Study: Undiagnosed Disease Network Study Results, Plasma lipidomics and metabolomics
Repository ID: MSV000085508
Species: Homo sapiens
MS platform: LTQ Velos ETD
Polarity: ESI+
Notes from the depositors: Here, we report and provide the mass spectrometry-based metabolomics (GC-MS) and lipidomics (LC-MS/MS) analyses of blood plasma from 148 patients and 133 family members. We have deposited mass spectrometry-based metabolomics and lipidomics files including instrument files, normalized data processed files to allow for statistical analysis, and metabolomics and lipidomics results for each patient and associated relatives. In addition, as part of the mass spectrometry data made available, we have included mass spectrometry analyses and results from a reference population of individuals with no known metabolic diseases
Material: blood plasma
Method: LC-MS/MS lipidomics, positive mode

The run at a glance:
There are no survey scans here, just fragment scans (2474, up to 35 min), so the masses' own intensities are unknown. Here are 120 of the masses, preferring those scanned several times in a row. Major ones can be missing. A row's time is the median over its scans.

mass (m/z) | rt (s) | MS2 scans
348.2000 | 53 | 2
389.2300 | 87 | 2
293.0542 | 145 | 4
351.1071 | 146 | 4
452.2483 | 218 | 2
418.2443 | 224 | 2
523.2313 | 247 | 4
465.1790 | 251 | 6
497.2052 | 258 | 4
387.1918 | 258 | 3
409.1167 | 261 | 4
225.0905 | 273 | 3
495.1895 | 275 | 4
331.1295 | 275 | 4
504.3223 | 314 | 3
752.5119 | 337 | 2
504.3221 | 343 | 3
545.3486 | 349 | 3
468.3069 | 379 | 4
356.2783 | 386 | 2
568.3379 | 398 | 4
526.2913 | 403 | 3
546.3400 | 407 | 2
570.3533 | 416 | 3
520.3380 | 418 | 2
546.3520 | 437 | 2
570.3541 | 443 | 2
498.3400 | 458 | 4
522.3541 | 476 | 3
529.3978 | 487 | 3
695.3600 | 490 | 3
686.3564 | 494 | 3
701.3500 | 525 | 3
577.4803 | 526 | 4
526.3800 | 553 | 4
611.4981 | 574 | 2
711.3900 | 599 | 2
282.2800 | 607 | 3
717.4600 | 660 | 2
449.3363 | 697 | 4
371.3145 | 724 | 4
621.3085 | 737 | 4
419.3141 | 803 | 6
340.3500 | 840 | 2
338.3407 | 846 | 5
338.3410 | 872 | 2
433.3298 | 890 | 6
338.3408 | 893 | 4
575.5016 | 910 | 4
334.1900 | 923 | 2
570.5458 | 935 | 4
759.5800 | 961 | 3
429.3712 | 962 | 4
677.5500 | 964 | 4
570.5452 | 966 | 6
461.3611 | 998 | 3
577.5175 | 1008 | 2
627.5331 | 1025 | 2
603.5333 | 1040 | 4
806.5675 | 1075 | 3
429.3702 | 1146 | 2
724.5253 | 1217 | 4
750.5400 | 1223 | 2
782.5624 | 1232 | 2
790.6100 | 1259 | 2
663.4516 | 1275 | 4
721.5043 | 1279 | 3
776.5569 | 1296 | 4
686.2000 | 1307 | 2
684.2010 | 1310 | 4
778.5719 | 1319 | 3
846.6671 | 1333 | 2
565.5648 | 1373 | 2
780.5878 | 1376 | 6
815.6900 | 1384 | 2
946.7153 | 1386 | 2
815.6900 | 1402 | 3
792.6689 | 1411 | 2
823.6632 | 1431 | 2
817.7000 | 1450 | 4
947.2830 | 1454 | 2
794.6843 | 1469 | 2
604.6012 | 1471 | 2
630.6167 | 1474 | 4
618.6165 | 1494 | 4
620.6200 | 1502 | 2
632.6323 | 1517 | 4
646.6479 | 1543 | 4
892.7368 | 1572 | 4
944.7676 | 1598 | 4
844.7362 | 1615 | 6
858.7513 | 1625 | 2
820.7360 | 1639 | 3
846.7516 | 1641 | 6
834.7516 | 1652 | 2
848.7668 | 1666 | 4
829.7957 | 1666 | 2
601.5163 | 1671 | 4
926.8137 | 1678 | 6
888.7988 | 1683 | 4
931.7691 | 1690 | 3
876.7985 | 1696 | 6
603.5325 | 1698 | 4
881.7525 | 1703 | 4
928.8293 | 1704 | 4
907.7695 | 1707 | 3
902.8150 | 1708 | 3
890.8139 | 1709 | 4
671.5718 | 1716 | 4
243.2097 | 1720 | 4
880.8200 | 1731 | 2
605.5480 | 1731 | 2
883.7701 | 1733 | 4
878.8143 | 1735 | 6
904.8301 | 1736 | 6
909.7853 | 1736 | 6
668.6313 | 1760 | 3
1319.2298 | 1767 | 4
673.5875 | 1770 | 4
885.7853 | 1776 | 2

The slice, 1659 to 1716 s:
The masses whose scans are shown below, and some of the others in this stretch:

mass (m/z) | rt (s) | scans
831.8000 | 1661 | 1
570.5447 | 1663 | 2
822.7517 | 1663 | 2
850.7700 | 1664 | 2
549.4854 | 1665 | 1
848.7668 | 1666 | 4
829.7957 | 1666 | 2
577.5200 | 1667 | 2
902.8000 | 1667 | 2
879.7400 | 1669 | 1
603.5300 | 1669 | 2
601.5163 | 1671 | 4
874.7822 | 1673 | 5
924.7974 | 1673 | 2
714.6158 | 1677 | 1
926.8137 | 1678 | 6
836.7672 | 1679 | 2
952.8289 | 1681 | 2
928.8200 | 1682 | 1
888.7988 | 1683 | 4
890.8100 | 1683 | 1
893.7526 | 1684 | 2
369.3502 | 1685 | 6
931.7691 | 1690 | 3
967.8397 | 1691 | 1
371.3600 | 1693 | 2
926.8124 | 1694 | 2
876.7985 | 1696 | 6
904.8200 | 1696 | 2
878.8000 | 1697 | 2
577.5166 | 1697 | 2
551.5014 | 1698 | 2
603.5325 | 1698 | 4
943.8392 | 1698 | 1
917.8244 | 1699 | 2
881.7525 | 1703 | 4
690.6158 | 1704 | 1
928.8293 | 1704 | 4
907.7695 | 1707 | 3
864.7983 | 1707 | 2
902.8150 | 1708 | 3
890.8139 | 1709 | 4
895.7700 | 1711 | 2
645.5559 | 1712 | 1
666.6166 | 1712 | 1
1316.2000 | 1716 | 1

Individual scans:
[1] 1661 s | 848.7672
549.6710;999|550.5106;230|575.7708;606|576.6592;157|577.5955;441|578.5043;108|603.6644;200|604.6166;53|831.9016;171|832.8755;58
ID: Tentative composition C53H102NO6+.

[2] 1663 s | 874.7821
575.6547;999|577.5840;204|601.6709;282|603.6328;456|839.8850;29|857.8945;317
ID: Tentative composition C55H104NO6+. This scan alone may not settle the call.

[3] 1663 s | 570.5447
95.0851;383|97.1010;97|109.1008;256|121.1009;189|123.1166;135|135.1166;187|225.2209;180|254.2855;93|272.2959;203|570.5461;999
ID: Tentative composition C35H72NO4+. This scan alone may not settle the call. Estimated probability 0.64.
Fragment ions: 95.0851 C7H11+; 97.1010 C7H13+; 109.1008 C8H13+; 121.1009 C9H13+; 123.1166 C9H15+; 135.1166 C10H15+; 225.2209 C15H29O+; 570.5461 precursor

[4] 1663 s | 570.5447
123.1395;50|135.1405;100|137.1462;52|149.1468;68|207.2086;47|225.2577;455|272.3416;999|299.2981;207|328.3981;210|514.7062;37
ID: Tentative composition C35H72NO4+. This scan alone may not settle the call.

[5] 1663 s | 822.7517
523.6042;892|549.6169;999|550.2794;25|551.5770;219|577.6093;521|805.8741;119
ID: Tentative composition C51H100NO6+.

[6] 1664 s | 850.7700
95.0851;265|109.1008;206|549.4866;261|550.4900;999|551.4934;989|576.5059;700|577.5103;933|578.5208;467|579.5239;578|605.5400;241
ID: Composition C53H102NO6+; not identified further. What was isolated is the M+2 isotope of that ion.

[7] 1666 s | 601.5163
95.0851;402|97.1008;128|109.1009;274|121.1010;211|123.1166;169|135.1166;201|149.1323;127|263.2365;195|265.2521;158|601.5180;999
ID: Ion C39H69O4+, likely [M+H-H2O]+ of C39H70O5; structure open. Estimated probability 0.85.
Fragment ions: 95.0851 C7H11+; 97.1008 C7H13+; 109.1009 C8H13+; 121.1010 C9H13+; 123.1166 C9H15+; 135.1166 C10H15+; 149.1323 C11H17+; 263.2365 C18H31O+; 265.2521 C18H33O+; 601.5180 precursor

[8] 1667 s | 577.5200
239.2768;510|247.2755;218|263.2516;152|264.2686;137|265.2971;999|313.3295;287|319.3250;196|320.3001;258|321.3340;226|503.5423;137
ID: Composition C37H69O4+; not identified further. This scan alone may not settle the call.

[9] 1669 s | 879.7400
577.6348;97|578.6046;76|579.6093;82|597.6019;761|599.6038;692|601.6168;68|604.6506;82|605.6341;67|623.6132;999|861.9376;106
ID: Composition C55H100NaO6+; not identified further. This scan alone may not settle the call.

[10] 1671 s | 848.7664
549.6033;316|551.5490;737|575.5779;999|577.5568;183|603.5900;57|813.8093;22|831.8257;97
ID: Composition C53H102NO6+; not identified further. This scan alone may not settle the call.

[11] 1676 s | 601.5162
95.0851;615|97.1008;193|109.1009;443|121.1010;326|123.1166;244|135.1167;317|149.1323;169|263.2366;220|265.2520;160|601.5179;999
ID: Ion C39H69O4+, likely [M+H-H2O]+ of C39H70O5; structure open. Estimated probability 0.85.
Fragment ions: 95.0851 C7H11+; 97.1008 C7H13+; 109.1009 C8H13+; 121.1010 C9H13+; 123.1166 C9H15+; 135.1167 C10H15+; 149.1323 C11H17+; 263.2366 C18H31O+; 265.2520 C18H33O+; 601.5179 precursor

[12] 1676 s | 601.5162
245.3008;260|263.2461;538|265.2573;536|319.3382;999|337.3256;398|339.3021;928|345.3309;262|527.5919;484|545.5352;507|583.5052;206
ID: Tentative composition C39H69O4+.

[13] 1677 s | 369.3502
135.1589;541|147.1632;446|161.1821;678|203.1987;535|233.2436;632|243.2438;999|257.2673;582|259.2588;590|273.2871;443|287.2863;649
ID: Composition C27H45+; not identified further. This scan alone may not settle the call. Some main peaks are unassigned, so the spectrum may be mixed.

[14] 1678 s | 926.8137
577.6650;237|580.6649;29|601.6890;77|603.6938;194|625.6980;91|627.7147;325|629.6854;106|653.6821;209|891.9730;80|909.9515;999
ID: Tentative composition C59H108NO6+.

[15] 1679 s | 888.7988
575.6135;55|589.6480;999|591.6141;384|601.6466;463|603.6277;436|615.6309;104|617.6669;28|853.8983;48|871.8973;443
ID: Tentative composition C56H106NO6+. This scan alone may not settle the call.

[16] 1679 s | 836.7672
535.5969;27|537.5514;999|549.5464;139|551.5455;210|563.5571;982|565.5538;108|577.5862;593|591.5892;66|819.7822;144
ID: Composition C52H102NO6+; not identified further. This scan alone may not settle the call.

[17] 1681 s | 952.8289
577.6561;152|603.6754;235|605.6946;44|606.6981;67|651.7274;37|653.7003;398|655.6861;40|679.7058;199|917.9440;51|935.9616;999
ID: Tentative composition C61H110NO6+. Some main peaks are unassigned, so the spectrum may be mixed.

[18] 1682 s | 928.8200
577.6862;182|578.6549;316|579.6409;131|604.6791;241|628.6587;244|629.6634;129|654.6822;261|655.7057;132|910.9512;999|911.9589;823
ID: Tentative composition C59H108NO6+. What was isolated is the M+2 isotope of that ion.

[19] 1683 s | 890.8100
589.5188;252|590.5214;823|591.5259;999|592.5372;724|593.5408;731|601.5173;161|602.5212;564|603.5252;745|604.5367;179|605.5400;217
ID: Tentative composition C56H108NO6+. This scan alone may not settle the call.

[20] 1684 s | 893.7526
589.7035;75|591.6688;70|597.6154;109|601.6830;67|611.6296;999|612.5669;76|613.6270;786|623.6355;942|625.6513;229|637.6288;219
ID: Composition C56H102NaO6+; not identified further. This scan alone may not settle the call.

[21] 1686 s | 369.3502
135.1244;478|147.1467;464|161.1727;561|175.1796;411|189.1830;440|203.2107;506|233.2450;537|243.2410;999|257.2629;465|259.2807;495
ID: Composition C27H45+; not identified further. This scan alone may not settle the call. Some main peaks are unassigned, so the spectrum may be mixed.

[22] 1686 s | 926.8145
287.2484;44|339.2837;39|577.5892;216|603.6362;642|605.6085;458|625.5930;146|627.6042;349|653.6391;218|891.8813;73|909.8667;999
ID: Tentative composition C59H108NO6+.

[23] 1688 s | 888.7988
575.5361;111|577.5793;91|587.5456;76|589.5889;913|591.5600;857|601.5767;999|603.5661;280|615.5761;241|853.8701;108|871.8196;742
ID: Tentative composition C56H106NO6+. Estimated probability 0.79.
Fragment ions: 575.5361 C38H71O3+; 589.5889 C40H77O2+; 601.5767 C37H77O5+

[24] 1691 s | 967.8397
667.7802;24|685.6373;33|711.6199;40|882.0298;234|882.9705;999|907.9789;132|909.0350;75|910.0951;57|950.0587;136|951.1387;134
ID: Tentative composition C61H111N2O6+. Another ion of the same compound would help confirm this. Some main peaks are unassigned, so the spectrum may be mixed.

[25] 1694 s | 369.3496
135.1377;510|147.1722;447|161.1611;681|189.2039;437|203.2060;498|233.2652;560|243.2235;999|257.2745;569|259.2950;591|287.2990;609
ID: Composition C27H45+; not identified further. This scan alone may not settle the call. Some main peaks are unassigned, so the spectrum may be mixed.

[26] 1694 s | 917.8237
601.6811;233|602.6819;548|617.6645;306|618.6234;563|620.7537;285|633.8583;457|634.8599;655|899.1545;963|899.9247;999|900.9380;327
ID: Tentative composition C57H109N2O6+. This scan alone may not settle the call.

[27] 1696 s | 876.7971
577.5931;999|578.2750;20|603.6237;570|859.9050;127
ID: Tentative composition C55H106NO6+.

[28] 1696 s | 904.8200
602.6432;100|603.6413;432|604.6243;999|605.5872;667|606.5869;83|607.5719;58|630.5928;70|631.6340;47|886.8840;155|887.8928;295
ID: Tentative composition C57H108NO6+. What was isolated is the M+2 isotope of that ion.

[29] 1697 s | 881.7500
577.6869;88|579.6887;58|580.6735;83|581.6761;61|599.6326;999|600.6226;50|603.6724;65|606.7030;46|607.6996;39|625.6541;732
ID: Composition C55H102NaO6+; not identified further. This scan alone may not settle the call.

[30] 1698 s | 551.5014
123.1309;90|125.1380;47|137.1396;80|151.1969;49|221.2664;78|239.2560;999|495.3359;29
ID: Composition C35H67O4+; not identified further. This scan alone may not settle the call.

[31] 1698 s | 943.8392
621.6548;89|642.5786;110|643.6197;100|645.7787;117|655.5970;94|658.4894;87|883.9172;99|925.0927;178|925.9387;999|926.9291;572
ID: Tentative composition C59H111N2O6+. Another ion of the same compound would help confirm this.

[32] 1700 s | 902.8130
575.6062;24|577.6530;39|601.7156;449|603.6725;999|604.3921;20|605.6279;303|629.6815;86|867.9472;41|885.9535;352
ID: Composition C57H108NO6+; not identified further. This scan alone may not settle the call.

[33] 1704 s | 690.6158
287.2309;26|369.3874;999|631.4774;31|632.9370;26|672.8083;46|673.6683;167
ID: Tentative composition C47H80NO2+. This scan alone may not settle the call. Some main peaks are unassigned, so the spectrum may be mixed.

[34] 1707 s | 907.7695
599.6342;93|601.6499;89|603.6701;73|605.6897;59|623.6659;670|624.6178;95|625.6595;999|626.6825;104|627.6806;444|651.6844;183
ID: Tentative composition C57H104NaO6+.
Fragment ions: 627.6806 C45H87+

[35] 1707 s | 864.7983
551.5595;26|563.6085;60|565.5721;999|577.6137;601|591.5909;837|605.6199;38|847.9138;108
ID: Composition C54H106NO6+; not identified further. This scan alone may not settle the call.

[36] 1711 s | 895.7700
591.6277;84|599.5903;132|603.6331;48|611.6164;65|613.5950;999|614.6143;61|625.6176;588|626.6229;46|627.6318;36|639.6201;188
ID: Composition C56H104NaO6+; not identified further. This scan alone may not settle the call.

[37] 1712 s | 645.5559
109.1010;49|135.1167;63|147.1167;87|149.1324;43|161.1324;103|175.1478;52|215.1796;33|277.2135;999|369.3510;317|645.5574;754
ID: Tentatively the lipid CE 16:1 (C43H74O2, [M+Na]+). Estimated probability 0.62.
Fragment ions: 109.1010 C8H13+; 135.1167 C10H15+; 147.1167 C11H15+; 149.1324 C11H17+; 161.1324 C12H17+; 175.1478 C13H19+; 277.2135 C16H30NaO2+; 369.3510 C27H45+; 645.5574 precursor

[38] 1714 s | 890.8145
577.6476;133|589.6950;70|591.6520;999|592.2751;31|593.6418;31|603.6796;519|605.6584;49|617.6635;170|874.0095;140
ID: Tentative composition C56H108NO6+.

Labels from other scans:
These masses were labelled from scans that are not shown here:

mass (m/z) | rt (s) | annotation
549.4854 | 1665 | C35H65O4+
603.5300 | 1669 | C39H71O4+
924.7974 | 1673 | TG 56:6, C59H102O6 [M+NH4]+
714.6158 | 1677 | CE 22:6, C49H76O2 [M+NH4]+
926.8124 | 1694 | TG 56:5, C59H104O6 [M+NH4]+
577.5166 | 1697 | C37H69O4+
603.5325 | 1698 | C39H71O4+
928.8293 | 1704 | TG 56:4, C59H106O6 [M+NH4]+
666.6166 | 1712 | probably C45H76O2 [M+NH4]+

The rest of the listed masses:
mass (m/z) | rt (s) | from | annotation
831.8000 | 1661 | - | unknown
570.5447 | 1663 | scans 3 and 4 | tentatively C35H72NO4+
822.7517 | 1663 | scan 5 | tentatively C51H100NO6+
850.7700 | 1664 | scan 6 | perhaps an isotope peak of C53H102NO6+
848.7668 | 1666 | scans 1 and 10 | tentatively C53H102NO6+
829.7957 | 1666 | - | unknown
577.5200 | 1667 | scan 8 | probably C37H69O4+
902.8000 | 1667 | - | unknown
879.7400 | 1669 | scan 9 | probably C55H100NaO6+
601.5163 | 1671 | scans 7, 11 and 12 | probably C39H70O5 [M+H-H2O]+
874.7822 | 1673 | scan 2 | tentatively C55H104NO6+
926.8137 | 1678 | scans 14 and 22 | tentatively C59H108NO6+
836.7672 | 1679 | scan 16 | probably C52H102NO6+
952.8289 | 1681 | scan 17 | tentatively C61H110NO6+ (the spectrum may be mixed)
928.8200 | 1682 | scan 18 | perhaps an isotope peak of C59H108NO6+
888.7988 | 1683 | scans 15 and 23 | tentatively C56H106NO6+
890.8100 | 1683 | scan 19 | tentatively C56H108NO6+
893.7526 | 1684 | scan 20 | probably C56H102NaO6+
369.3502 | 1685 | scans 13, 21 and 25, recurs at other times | probably C27H45+ (the spectrum may be mixed) (perhaps background, or a peak's tail)
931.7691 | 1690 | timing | probably [M+Na]+ of the molecule that gives 926.8124 (TG 56:5)
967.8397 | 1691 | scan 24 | tentatively C61H111N2O6+ (the spectrum may be mixed)
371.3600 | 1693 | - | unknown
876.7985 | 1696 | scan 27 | tentatively C55H106NO6+
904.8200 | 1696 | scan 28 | perhaps an isotope peak of C57H108NO6+
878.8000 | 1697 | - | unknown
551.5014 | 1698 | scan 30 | probably C35H67O4+
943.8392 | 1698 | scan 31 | tentatively C59H111N2O6+
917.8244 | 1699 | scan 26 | tentatively C57H109N2O6+
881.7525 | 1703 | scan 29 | probably C55H102NaO6+
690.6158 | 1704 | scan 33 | tentatively C47H80NO2+ (the spectrum may be mixed)
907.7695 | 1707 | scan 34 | tentatively C57H104NaO6+
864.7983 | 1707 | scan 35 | probably C54H106NO6+
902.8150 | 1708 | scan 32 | probably C57H108NO6+
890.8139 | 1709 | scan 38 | tentatively C56H108NO6+
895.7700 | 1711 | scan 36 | probably C56H104NaO6+
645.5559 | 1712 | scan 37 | tentatively CE 16:1, C43H74O2 [M+Na]+
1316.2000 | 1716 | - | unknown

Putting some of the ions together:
- At 1694 s, 2 masses probably come from one molecule, TG 56:5 (C59H104O6): 926.8124 [M+NH4]+ and 931.7691 [M+Na]+.